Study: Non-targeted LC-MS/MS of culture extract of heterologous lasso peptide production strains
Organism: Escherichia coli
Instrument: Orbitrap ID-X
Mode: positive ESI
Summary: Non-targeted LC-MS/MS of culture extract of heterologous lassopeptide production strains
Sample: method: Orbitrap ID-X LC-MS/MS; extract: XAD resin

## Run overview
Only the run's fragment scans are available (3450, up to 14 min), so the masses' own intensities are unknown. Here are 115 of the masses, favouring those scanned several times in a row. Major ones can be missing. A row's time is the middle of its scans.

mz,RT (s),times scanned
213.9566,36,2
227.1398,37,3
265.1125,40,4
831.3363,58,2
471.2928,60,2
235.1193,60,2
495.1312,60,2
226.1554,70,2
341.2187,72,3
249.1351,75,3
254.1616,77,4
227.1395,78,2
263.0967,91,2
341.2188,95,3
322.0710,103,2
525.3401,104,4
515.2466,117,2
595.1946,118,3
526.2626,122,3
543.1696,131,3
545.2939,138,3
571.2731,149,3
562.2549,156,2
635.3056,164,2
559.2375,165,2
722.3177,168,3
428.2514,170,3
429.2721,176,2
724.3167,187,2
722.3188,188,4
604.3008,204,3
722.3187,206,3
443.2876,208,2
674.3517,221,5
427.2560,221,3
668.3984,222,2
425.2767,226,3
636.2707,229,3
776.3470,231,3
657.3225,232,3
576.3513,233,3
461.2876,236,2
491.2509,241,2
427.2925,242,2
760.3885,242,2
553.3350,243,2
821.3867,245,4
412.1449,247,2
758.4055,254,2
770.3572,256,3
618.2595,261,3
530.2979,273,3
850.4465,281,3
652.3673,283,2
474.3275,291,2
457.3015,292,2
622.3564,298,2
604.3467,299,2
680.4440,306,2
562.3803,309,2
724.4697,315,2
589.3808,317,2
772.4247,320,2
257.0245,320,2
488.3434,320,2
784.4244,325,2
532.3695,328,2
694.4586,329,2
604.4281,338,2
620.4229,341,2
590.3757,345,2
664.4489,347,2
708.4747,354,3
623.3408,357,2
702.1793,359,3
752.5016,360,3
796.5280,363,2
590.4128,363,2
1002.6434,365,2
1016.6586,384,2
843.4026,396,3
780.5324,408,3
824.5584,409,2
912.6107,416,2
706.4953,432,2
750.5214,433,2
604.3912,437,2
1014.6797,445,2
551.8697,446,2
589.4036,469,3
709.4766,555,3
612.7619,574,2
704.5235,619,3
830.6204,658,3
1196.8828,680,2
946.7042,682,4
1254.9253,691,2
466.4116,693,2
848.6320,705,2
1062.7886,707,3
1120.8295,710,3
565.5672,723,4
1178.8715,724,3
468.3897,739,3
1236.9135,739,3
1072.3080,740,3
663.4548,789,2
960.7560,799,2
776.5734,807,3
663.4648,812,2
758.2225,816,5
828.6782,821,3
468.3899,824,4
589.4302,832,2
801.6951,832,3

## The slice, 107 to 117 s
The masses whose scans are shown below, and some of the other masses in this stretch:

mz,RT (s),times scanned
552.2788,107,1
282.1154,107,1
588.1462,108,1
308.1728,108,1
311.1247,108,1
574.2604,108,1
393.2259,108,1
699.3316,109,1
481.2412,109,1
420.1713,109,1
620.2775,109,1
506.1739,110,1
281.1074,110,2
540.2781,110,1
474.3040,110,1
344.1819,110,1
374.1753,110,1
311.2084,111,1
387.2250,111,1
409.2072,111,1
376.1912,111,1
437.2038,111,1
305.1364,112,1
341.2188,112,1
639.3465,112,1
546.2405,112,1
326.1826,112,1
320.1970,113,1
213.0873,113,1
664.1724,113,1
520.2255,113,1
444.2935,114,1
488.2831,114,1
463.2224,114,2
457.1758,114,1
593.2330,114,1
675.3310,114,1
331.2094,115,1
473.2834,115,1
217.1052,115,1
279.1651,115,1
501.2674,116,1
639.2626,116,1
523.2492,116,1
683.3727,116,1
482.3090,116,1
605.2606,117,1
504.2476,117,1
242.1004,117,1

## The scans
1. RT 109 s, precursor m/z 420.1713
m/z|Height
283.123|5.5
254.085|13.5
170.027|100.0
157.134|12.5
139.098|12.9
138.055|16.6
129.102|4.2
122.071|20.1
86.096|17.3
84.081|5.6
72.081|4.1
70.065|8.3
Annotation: Tentative composition C19H26N5O4S+. Confidence 0.67.
Candidates for C19H25N5O4S [M+H]+, with the chance of each:
CC(=C(CCO)SCCNC(=O)c1ccco1)N(C=O)Cc1cnc(C)nc1N (in silico), p=0.13
something else, p=0.87
Assigned peaks:
283.123 = C12H19N4O2S+
254.085 = C12H16NO3S+
170.027 = C7H8NO2S+
157.134 = C8H17N2O+
139.098 = C6H11N4+
138.055 = C7H8NO2+
129.102 = C6H13N2O+
122.071 = C6H8N3+
86.096 = C5H12N+
84.081 = C5H10N+
72.081 = C4H10N+
70.065 = C4H8N+

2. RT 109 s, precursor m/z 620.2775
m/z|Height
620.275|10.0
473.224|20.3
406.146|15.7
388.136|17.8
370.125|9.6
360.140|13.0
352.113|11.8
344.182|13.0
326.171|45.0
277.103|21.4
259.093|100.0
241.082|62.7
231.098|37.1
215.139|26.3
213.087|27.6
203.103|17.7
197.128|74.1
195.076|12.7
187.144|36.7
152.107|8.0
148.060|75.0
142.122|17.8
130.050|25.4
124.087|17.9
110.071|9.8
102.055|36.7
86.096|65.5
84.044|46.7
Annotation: Ion C25H42N5O13+, likely [M+H]+ of C25H41N5O13; structure open. Confidence 0.98. Class: Polypeptides.
Candidates for C25H41N5O13 [M+H]+, with the chance of each:
CC(C)CC(N)C(=O)NC(C(=O)NC(CCC(=O)O)C(=O)NC(CCC(=O)O)C(=O)NC(CCC(=O)O)C(=O)O)C(C)O (in silico), p=0.09
CCC(C)C(N)C(=O)NC(C(=O)NC(CCC(=O)O)C(=O)NC(CCC(=O)O)C(=O)NC(CCC(=O)O)C(=O)O)C(C)O (in silico), p=0.04
something else, p=0.87
Assigned peaks:
620.275 = C25H42N5O13+ (precursor)
406.146 = C15H24N3O10+
388.136 = C15H22N3O9+
370.125 = C15H20N3O8+
360.140 = C14H22N3O8+
352.113 = C15H18N3O7+
344.182 = C15H26N3O6+
326.171 = C15H24N3O5+
277.103 = C10H17N2O7+
259.093 = C10H15N2O6+
241.082 = C10H13N2O5+
231.098 = C9H15N2O5+
215.139 = C10H19N2O3+
213.087 = C9H13N2O4+
203.103 = C8H15N2O4+
197.128 = C10H17N2O2+
195.076 = C9H11N2O3+
187.144 = C9H19N2O2+
152.107 = C9H14NO+
148.060 = C5H10NO4+
142.122 = C8H16NO+
130.050 = C5H8NO3+
124.087 = C6H10N3+
110.071 = C5H8N3+
102.055 = C4H8NO2+
86.096 = C5H12N+
84.044 = C4H6NO+

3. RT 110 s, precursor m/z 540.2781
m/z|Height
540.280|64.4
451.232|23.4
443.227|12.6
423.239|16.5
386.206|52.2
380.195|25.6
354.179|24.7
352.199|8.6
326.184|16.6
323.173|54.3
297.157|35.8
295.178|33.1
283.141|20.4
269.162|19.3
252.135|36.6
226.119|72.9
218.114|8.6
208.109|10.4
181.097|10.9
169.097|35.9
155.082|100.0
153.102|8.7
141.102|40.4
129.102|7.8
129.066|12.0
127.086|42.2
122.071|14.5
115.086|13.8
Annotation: Ion C23H38N7O8+, likely [M+H]+ of C23H37N7O8; structure open. Confidence 0.88. Class: Polypeptides. A better scan would help confirm this.
Assigned peaks:
540.280 = C23H38N7O8+ (precursor)
423.239 = C22H29N7O2+•
352.199 = C16H26N5O4+
269.162 = C12H21N4O3+
252.135 = C12H18N3O3+
226.119 = C10H16N3O3+
218.114 = C8H16N3O4+
208.109 = C10H14N3O2+
181.097 = C9H13N2O2+
169.097 = C8H13N2O2+
155.082 = C7H11N2O2+
153.102 = C8H13N2O+
141.102 = C7H13N2O+
129.102 = C6H13N2O+
129.066 = C5H9N2O2+
127.086 = C6H11N2O+
122.071 = C6H8N3+
115.086 = C5H11N2O+

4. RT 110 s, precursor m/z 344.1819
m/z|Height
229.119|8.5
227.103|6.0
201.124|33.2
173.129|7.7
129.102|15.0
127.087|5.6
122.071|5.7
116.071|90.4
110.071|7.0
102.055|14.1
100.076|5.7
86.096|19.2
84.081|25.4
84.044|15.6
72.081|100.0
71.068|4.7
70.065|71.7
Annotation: Ion C15H26N3O6+, likely [M+H]+ of C15H25N3O6; structure open. Confidence 0.96. Class: Carboxylic acids and derivatives.
Candidates for C15H25N3O6 [M+H]+, with the chance of each:
Val-Glu-Pro, CC(C)C(N)C(=O)NC(CCC(=O)O)C(=O)N1CCCC1C(=O)O, p=0.38
Glu-Val-Pro, CC(C)C(NC(=O)C(N)CCC(=O)O)C(=O)N1CCCC1C(=O)O, p=0.11
something else, p=0.51
Assigned peaks:
229.119 = C10H17N2O4+
227.103 = C10H15N2O4+
201.124 = C9H17N2O3+
173.129 = C8H17N2O2+
129.102 = C6H13N2O+
127.087 = C6H11N2O+
122.071 = C6H8N3+
116.071 = C5H10NO2+
110.071 = C5H8N3+
102.055 = C4H8NO2+
100.076 = C5H10NO+
86.096 = C5H12N+
84.081 = C5H10N+
84.044 = C4H6NO+
72.081 = C4H10N+
70.065 = C4H8N+

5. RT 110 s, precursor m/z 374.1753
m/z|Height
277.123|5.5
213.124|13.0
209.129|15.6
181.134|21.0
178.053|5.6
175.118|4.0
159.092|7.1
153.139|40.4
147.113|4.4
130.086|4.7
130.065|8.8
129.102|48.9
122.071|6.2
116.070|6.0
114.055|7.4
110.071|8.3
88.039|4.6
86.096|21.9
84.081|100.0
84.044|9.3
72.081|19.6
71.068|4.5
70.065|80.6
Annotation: Candidate ion formulas, none certain: C16H28N3O5S+, score 0.51. Top candidate: [M+H]+ of C16H27N3O5S. Under C16H28N3O5S+: peaks explained: 277.123 C11H21N2O4S+, 213.124 C10H17N2O3+, 209.129 C11H17N2O2+, 181.134 C10H17N2O+, 178.053 C6H12NO3S+, 159.092 C10H11N2+, 153.139 C9H17N2+, 147.113 C6H15N2O2+, 130.086 C6H12NO2+, 130.065 C9H8N+, 129.102 C6H13N2O+, 122.071 C6H8N3+, 116.070 C5H10NO2+, 114.055 C5H8NO2+, 110.071 C5H8N3+, 88.039 C3H6NO2+, 86.096 C5H12N+, 84.081 C5H10N+, 84.044 C4H6NO+, 72.081 C4H10N+, 70.065 C4H8N+.

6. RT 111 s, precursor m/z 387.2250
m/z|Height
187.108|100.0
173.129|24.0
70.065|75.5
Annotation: Ion C17H31N4O6+, likely [M+H]+ of C17H30N4O6; structure open. Confidence 1.00.
Candidates for C17H30N4O6 [M+H]+, with the chance of each:
CC(NC(=O)C1CCCN1C(=O)C(NC(=O)C(N)C(C)O)C(C)C)C(=O)O (in silico), p=0.21
something else, p=0.79
Assigned peaks:
187.108 = C8H15N2O3+
173.129 = C8H17N2O2+
70.065 = C4H8N+

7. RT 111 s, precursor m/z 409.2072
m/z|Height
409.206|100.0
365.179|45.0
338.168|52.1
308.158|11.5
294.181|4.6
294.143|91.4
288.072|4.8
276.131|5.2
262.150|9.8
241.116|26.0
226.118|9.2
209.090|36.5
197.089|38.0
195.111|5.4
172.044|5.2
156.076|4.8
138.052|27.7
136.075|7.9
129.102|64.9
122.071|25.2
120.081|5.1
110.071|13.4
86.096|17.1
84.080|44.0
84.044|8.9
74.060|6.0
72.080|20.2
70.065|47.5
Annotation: Elutes with scan 6, and the two masses fit one molecule, C17H30N4O6, as [M+H]+ there and [M+Na]+ here. So this ion is probably C17H30N4NaO6+.
Candidates for C17H30N4O6 [M+Na]+, with the chance of each:
CC(NC(=O)C1CCCN1C(=O)C(NC(=O)C(N)C(C)O)C(C)C)C(=O)O (in silico), p=0.12
CC(C)C(NC(=O)C(N)C(C)O)C(=O)N1CCCC1C(=O)N(C)CC(=O)O, p=0.06
something else, p=0.82
Assigned peaks:
409.206 = C17H30N4NaO6+ (precursor)
365.179 = C15H26N4NaO5+ (C2H4O lost)
338.168 = C14H25N3NaO5+ (C3H5NO lost)
308.158 = C13H23N3NaO4+
294.181 = C15H24N3O3+
294.143 = C12H21N3NaO4+
276.131 = C12H19N3NaO3+
241.116 = C9H18N2NaO4+
226.118 = C10H16N3O3+
209.090 = C8H14N2NaO3+
197.089 = C7H14N2NaO3+
195.111 = C8H16N2NaO2+
156.076 = C6H10N3O2+
138.052 = C5H9NNaO2+
136.075 = C8H10NO+
129.102 = C6H13N2O+
122.071 = C6H8N3+
120.081 = C8H10N+
110.071 = C5H8N3+
86.096 = C5H12N+
84.080 = C5H10N+
84.044 = C4H6NO+
74.060 = C3H8NO+
72.080 = C4H10N+
70.065 = C4H8N+

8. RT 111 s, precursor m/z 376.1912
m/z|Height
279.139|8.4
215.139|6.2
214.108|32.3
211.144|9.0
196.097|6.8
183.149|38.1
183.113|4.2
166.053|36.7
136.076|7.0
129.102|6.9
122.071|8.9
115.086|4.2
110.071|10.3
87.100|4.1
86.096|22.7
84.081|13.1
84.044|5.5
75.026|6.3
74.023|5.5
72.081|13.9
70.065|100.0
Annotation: Ion C16H30N3O5S+, likely [M+H]+ of C16H29N3O5S; structure open. Confidence 1.00.
Assigned peaks:
279.139 = C11H23N2O4S+ (C5H7NO lost)
215.139 = C10H19N2O3+
214.108 = C10H16NO4+
211.144 = C11H19N2O2+
196.097 = C10H14NO3+
183.149 = C10H19N2O+
183.113 = C9H15N2O2+
166.053 = C5H12NO3S+
136.076 = C8H10NO+
129.102 = C6H13N2O+
122.071 = C6H8N3+
115.086 = C5H11N2O+
110.071 = C5H8N3+
86.096 = C5H12N+
84.081 = C5H10N+
84.044 = C4H6NO+
75.026 = C3H7S+
74.023 = C2H4NO2+
72.081 = C4H10N+
70.065 = C4H8N+

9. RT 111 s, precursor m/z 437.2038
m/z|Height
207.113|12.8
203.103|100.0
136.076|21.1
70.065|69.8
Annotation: Ion C20H29N4O7+, likely [M+H]+ of C20H28N4O7; structure open. Confidence 1.00. Class: Polypeptides.
Candidates for C20H28N4O7 [M+H]+, with the chance of each:
CC(NC(=O)C(N)Cc1ccc(O)cc1)C(=O)N1CCCC1C(=O)NC(CO)C(=O)O (in silico), p=0.10
CC(N)C(=O)NC(Cc1ccc(O)cc1)C(=O)N1CCCC1C(=O)NC(CO)C(=O)O (in silico), p=0.06
something else, p=0.84
Assigned peaks:
207.113 = C11H15N2O2+
203.103 = C8H15N2O4+
136.076 = C8H10NO+
70.065 = C4H8N+

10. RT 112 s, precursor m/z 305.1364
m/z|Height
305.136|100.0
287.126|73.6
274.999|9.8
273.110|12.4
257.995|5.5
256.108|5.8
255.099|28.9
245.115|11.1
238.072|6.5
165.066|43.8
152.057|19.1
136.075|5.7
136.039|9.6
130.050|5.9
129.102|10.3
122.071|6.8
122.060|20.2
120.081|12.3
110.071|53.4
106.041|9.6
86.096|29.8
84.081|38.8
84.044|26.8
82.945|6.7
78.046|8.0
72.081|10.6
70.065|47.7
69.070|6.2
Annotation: Tentative composition C12H21N2O7+. A better scan would help confirm this. Confidence 0.53.
Assigned peaks:
305.136 = C12H21N2O7+ (precursor)
165.066 = C8H9N2O2+
136.075 = C8H10NO+
136.039 = C7H6NO2+
130.050 = C5H8NO3+
129.102 = C6H13N2O+
122.060 = C7H8NO+
120.081 = C8H10N+
106.041 = C7H6O+•
86.096 = C5H12N+
84.081 = C5H10N+
84.044 = C4H6NO+
78.046 = C6H6+•
72.081 = C4H10N+
70.065 = C4H8N+
69.070 = C5H9+

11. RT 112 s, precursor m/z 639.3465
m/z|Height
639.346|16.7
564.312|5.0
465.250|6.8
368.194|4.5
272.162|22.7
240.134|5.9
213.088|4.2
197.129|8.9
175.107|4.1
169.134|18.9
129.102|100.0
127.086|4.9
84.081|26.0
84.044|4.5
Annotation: Fragments with one fitting formula: 169.134 C9H17N2O+, 129.102 C6H13N2O+, 84.081 C5H10N+. Often a marker: 84.081 (lysine or pipecolate immonium); isomers are possible.

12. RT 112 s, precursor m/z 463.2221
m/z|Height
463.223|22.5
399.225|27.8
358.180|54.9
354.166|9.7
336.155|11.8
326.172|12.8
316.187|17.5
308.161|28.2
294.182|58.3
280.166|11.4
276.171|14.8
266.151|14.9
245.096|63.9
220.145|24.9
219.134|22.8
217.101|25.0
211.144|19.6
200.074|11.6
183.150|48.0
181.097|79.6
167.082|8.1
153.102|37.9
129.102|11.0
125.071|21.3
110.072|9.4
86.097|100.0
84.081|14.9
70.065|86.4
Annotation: Ion C19H35N4O7S+, likely [M+H]+ of C19H34N4O7S; structure open. Confidence 0.99. Class: Polypeptides.
Candidates for C19H34N4O7S [M+H]+, with the chance of each:
CCC(C)C(NC(=O)C1CCCN1C(=O)C(N)CCS(C)=O)C(=O)NC(CO)C(=O)O (in silico), p=0.16
something else, p=0.84
Assigned peaks:
463.223 = C19H35N4O7S+ (precursor)
399.225 = C18H31N4O6+ (CH4OS lost)
358.180 = C16H28N3O4S+
354.166 = C16H24N3O6+
336.155 = C16H22N3O5+
326.172 = C15H24N3O5+
316.187 = C14H26N3O5+
308.161 = C15H22N3O4+
294.182 = C15H24N3O3+
280.166 = C14H22N3O3+
276.171 = C15H22N3O2+
266.151 = C13H20N3O3+
220.145 = C12H18N3O+
219.134 = C9H19N2O4+
211.144 = C11H19N2O2+
200.074 = C9H14NO2S+
183.150 = C10H19N2O+
181.097 = C9H13N2O2+
167.082 = C8H11N2O2+
153.102 = C8H13N2O+
129.102 = C6H13N2O+
125.071 = C6H9N2O+
110.072 = C5H8N3+
86.097 = C5H12N+
84.081 = C5H10N+
70.065 = C4H8N+

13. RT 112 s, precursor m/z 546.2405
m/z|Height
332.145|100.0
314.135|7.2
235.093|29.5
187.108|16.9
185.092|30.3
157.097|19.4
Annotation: Ion C22H36N5O11+, likely [M+H]+ of C22H35N5O11; structure open. Confidence 0.97. Class: Polypeptides.
Candidates for C22H35N5O11 [M+H]+, with the chance of each:
CC(C)C(NC(=O)C(N)CC(=O)O)C(=O)N1CCCC1C(=O)NC(CO)C(=O)NC(CCC(=O)O)C(=O)O (in silico), p=0.22
something else, p=0.78
Assigned peaks:
332.145 = C13H22N3O7+
314.135 = C13H20N3O6+
235.093 = C8H15N2O6+
187.108 = C8H15N2O3+
185.092 = C8H13N2O3+
157.097 = C7H13N2O2+

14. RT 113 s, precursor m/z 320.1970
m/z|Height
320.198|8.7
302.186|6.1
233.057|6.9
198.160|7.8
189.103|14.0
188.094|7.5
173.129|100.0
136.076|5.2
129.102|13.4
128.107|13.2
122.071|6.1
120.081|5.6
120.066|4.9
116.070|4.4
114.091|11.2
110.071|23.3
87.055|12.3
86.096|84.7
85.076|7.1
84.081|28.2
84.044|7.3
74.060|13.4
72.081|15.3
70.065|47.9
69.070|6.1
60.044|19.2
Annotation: Tentative composition C17H26N3O3+. A better scan would help confirm this. Confidence 0.80.
Assigned peaks:
320.198 = C17H26N3O3+ (precursor)
302.186 = C17H24N3O2+ (H2O lost)
198.160 = C10H20N3O+
189.103 = C11H13N2O+
173.129 = C8H17N2O2+
136.076 = C8H10NO+
129.102 = C6H13N2O+
128.107 = C7H14NO+
122.071 = C6H8N3+
120.081 = C8H10N+
120.066 = C4H10NO3+
116.070 = C5H10NO2+
114.091 = C6H12NO+
110.071 = C5H8N3+
87.055 = C3H7N2O+
86.096 = C5H12N+
85.076 = C4H9N2+
84.081 = C5H10N+
84.044 = C4H6NO+
74.060 = C3H8NO+
72.081 = C4H10N+
70.065 = C4H8N+
69.070 = C5H9+
60.044 = C2H6NO+

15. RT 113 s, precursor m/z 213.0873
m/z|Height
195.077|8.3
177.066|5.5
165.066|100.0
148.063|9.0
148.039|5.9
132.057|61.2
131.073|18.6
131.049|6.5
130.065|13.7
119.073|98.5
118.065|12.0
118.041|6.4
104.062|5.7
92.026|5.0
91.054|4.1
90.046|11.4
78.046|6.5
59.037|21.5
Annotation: C9H12N2O4, [M+H]+, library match (level 2). SMILES NC(CO)C(O)c1ccc([N+](=O)[O-])cc1 Stereochemistry is not determined. Belongs to Benzene and substituted derivatives.
Assigned peaks:
195.077 = C9H11N2O3+ (H2O lost)
177.066 = C9H9N2O2+ (2 H2O lost)
165.066 = C8H9N2O2+ (CH4O2 lost)
148.039 = C8H6NO2+
119.073 = C8H9N+•
118.065 = C8H8N+ (CH5NO4 lost)

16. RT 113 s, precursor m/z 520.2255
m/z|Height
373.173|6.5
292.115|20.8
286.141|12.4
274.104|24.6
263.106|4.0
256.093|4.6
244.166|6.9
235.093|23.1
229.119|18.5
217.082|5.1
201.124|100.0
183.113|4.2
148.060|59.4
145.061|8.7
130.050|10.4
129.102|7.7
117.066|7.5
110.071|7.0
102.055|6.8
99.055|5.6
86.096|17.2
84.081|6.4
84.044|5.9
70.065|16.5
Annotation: Ion C20H34N5O11+, likely [M+H]+ of C20H33N5O11; structure open. Confidence 0.98. Class: Polypeptides.
Candidates for C20H33N5O11 [M+H]+, with the chance of each:
CC(C)CC(NC(=O)C(N)CC(=O)O)C(=O)NCC(=O)NC(CO)C(=O)NC(CCC(=O)O)C(=O)O (in silico), p=0.13
something else, p=0.87
Assigned peaks:
373.173 = C15H25N4O7+
292.115 = C10H18N3O7+
286.141 = C12H20N3O5+
274.104 = C10H16N3O6+
256.093 = C10H14N3O5+
244.166 = C11H22N3O3+
235.093 = C8H15N2O6+
229.119 = C10H17N2O4+
217.082 = C8H13N2O5+
201.124 = C9H17N2O3+
183.113 = C9H15N2O2+
148.060 = C5H10NO4+
145.061 = C5H9N2O3+
130.050 = C5H8NO3+
129.102 = C6H13N2O+
117.066 = C4H9N2O2+
110.071 = C5H8N3+
102.055 = C4H8NO2+
99.055 = C4H7N2O+
86.096 = C5H12N+
84.081 = C5H10N+
84.044 = C4H6NO+
70.065 = C4H8N+

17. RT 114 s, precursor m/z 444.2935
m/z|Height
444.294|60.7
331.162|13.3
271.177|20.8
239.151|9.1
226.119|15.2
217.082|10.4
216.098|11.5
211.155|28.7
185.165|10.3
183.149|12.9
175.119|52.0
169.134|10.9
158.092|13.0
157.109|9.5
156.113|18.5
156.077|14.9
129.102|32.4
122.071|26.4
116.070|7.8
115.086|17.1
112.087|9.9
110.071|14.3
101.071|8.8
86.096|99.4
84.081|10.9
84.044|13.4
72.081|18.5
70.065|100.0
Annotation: Ion C19H38N7O5+, likely [M+H]+ of C19H37N7O5; structure open. Confidence 0.98.
Assigned peaks:
444.294 = C19H38N7O5+ (precursor)
271.177 = C12H23N4O3+
239.151 = C11H19N4O2+
226.119 = C10H16N3O3+
216.098 = C8H14N3O4+
211.155 = C10H19N4O+
185.165 = C10H21N2O+
183.149 = C10H19N2O+
175.119 = C6H15N4O2+
169.134 = C9H17N2O+
158.092 = C6H12N3O2+
157.109 = C6H13N4O+
156.113 = C7H14N3O+
156.077 = C6H10N3O2+
129.102 = C6H13N2O+
122.071 = C6H8N3+
116.070 = C5H10NO2+
115.086 = C5H11N2O+
112.087 = C5H10N3+
110.071 = C5H8N3+
101.071 = C4H9N2O+
86.096 = C5H12N+
84.081 = C5H10N+
84.044 = C4H6NO+
72.081 = C4H10N+
70.065 = C4H8N+

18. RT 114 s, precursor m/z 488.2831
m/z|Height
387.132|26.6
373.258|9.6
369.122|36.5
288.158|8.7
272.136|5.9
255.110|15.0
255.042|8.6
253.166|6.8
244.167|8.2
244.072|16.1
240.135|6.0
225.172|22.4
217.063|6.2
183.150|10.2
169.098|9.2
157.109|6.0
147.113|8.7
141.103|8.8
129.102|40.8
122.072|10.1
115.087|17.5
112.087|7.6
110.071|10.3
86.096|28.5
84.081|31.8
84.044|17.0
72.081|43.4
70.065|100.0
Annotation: Ion C20H38N7O7+, likely [M+H]+ of C20H37N7O7; structure open. A better scan would help confirm this. Confidence 0.80.
Assigned peaks:
253.166 = C12H21N4O2+
244.072 = C12H10N3O3+
240.135 = C11H18N3O3+
183.150 = C10H19N2O+
169.098 = C8H13N2O2+
157.109 = C6H13N4O+
147.113 = C6H15N2O2+
141.103 = C7H13N2O+
129.102 = C6H13N2O+
122.072 = C6H8N3+
115.087 = C5H11N2O+
112.087 = C5H10N3+
110.071 = C5H8N3+
86.096 = C5H12N+
84.081 = C5H10N+
84.044 = C4H6NO+
72.081 = C4H10N+
70.065 = C4H8N+

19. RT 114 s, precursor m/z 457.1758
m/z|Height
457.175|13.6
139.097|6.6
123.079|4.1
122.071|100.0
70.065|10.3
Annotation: Fragments with one fitting formula: 139.097 C6H11N4+, 122.071 C6H8N3+, 70.065 C4H8N+. Candidate ion formulas, none certain: C19H29N4O7S+, score 0.26.

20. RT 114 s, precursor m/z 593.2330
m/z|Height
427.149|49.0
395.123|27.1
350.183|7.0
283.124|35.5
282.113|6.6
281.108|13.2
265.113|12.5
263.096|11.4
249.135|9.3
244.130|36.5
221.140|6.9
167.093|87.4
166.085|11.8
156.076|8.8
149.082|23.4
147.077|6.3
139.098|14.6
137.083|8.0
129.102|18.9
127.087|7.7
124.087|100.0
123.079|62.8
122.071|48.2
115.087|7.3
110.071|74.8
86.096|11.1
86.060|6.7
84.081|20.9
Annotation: Fragments with one fitting formula: 156.076 C6H10N3O2+, 149.082 C7H9N4+, 139.098 C6H11N4+, 129.102 C6H13N2O+, 127.087 C6H11N2O+, 124.087 C6H10N3+, 122.071 C6H8N3+, 115.087 C5H11N2O+, 110.071 C5H8N3+, 86.096 C5H12N+, 86.060 C4H8NO+, 84.081 C5H10N+. Often a marker: 110.071 (histidine immonium), 84.081 (lysine or pipecolate immonium); isomers are possible.

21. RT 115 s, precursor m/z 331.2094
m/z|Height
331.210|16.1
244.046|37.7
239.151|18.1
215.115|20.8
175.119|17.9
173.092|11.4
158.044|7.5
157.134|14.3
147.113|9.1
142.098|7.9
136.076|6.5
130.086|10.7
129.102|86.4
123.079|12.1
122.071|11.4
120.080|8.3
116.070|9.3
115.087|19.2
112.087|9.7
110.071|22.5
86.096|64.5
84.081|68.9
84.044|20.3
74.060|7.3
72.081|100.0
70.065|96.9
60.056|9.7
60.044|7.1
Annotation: Ion C13H27N6O4+, likely [M+H]+ of C13H26N6O4; structure open. Confidence 0.91.
Assigned peaks:
331.210 = C13H27N6O4+ (precursor)
239.151 = C11H19N4O2+ (C2H8N2O2 lost)
215.115 = C8H15N4O3+
175.119 = C6H15N4O2+
173.092 = C7H13N2O3+
158.044 = C6H8NO4+
157.134 = C8H17N2O+
147.113 = C6H15N2O2+
142.098 = C6H12N3O+
136.076 = C8H10NO+
130.086 = C6H12NO2+
129.102 = C6H13N2O+
123.079 = C6H9N3+•
122.071 = C6H8N3+
120.080 = C8H10N+
116.070 = C5H10NO2+
115.087 = C5H11N2O+
112.087 = C5H10N3+
110.071 = C5H8N3+
86.096 = C5H12N+
84.081 = C5H10N+
84.044 = C4H6NO+
74.060 = C3H8NO+
72.081 = C4H10N+
70.065 = C4H8N+
60.044 = C2H6NO+

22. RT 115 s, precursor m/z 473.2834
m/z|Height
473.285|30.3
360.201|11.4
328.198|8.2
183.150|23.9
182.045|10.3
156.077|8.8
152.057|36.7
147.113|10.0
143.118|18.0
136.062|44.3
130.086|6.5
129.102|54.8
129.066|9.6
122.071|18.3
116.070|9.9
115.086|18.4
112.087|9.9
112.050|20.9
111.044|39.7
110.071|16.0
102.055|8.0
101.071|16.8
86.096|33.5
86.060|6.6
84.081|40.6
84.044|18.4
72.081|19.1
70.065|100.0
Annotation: Fragments with one fitting formula: 147.113 C6H15N2O2+, 143.118 C7H15N2O+, 136.062 C5H6N5+, 129.102 C6H13N2O+, 129.066 C5H9N2O2+, 122.071 C6H8N3+, 116.070 C5H10NO2+, 115.086 C5H11N2O+, 112.087 C5H10N3+, 112.050 C4H6N3O+, 111.044 C6H7O2+, 110.071 C5H8N3+, 102.055 C4H8NO2+, 101.071 C4H9N2O+, 86.096 C5H12N+, 86.060 C4H8NO+, 84.081 C5H10N+, 84.044 C4H6NO+, 72.081 C4H10N+, 70.065 C4H8N+. Often a marker: 136.062 (protonated adenine), 110.071 (histidine immonium), 86.096 (leucine or isoleucine immonium); isomers are possible.

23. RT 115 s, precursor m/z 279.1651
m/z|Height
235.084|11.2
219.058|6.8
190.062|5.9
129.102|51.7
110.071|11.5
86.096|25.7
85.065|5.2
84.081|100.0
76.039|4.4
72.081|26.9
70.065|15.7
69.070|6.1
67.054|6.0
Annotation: Fragments with one fitting formula: 129.102 C6H13N2O+, 110.071 C5H8N3+, 86.096 C5H12N+, 84.081 C5H10N+, 72.081 C4H10N+, 70.065 C4H8N+, 69.070 C5H9+, 67.054 C5H7+. Often a marker: 86.096 (leucine or isoleucine immonium), 84.081 (lysine or pipecolate immonium), 70.065 (proline immonium); isomers are possible.

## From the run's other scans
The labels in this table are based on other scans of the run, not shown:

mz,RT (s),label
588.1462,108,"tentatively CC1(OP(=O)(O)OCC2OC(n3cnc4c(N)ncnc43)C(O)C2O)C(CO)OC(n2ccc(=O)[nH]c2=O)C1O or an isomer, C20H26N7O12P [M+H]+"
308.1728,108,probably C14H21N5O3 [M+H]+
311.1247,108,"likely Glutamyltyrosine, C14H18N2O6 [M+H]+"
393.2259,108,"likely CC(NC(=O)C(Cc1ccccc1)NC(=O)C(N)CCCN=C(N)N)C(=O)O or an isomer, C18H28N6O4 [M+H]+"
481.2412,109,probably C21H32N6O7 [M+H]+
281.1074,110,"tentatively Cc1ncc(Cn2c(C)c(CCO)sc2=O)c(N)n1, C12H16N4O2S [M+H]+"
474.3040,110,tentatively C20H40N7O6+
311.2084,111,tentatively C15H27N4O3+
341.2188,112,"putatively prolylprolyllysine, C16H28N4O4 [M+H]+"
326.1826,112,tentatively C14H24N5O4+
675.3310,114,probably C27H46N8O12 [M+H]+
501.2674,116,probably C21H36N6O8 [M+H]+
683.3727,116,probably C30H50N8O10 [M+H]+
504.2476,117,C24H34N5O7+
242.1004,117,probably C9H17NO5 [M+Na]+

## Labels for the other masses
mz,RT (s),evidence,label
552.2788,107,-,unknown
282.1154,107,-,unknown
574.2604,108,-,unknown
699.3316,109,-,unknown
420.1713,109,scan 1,tentatively C19H26N5O4S+
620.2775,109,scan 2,probably C25H41N5O13 [M+H]+
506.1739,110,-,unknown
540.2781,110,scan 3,probably C23H37N7O8 [M+H]+
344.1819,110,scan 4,probably C15H25N3O6 [M+H]+
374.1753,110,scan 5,unknown
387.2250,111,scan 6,probably C17H30N4O6 [M+H]+
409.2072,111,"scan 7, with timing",probably [M+Na]+ of the molecule that gives 387.2250 (C17H30N4O6)
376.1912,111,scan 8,probably C16H29N3O5S [M+H]+
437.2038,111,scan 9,probably C20H28N4O7 [M+H]+
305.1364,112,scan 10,tentatively C12H21N2O7+
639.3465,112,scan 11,unknown
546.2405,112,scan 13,probably C22H35N5O11 [M+H]+
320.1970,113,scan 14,tentatively C17H26N3O3+
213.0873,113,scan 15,"putatively NC(CO)C(O)c1ccc([N+](=O)[O-])cc1, C9H12N2O4 [M+H]+"
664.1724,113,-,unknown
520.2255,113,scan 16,probably C20H33N5O11 [M+H]+
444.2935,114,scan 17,probably C19H37N7O5 [M+H]+
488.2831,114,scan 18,probably C20H37N7O7 [M+H]+
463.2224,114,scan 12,probably C19H34N4O7S [M+H]+
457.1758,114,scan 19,unknown
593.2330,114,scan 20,unknown
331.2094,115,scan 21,probably C13H26N6O4 [M+H]+
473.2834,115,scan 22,unknown
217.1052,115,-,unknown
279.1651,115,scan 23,unknown
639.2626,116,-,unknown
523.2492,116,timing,probably [M+Na]+ of the molecule that gives 501.2674 (C21H36N6O8)
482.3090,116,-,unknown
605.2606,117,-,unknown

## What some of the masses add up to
- At 111 s, 2 masses probably come from one molecule, C17H30N4O6: 387.2250 [M+H]+ and 409.2072 [M+Na]+.
- At 116 s, 2 masses probably come from one molecule, C21H36N6O8: 501.2674 [M+H]+ and 523.2492 [M+Na]+.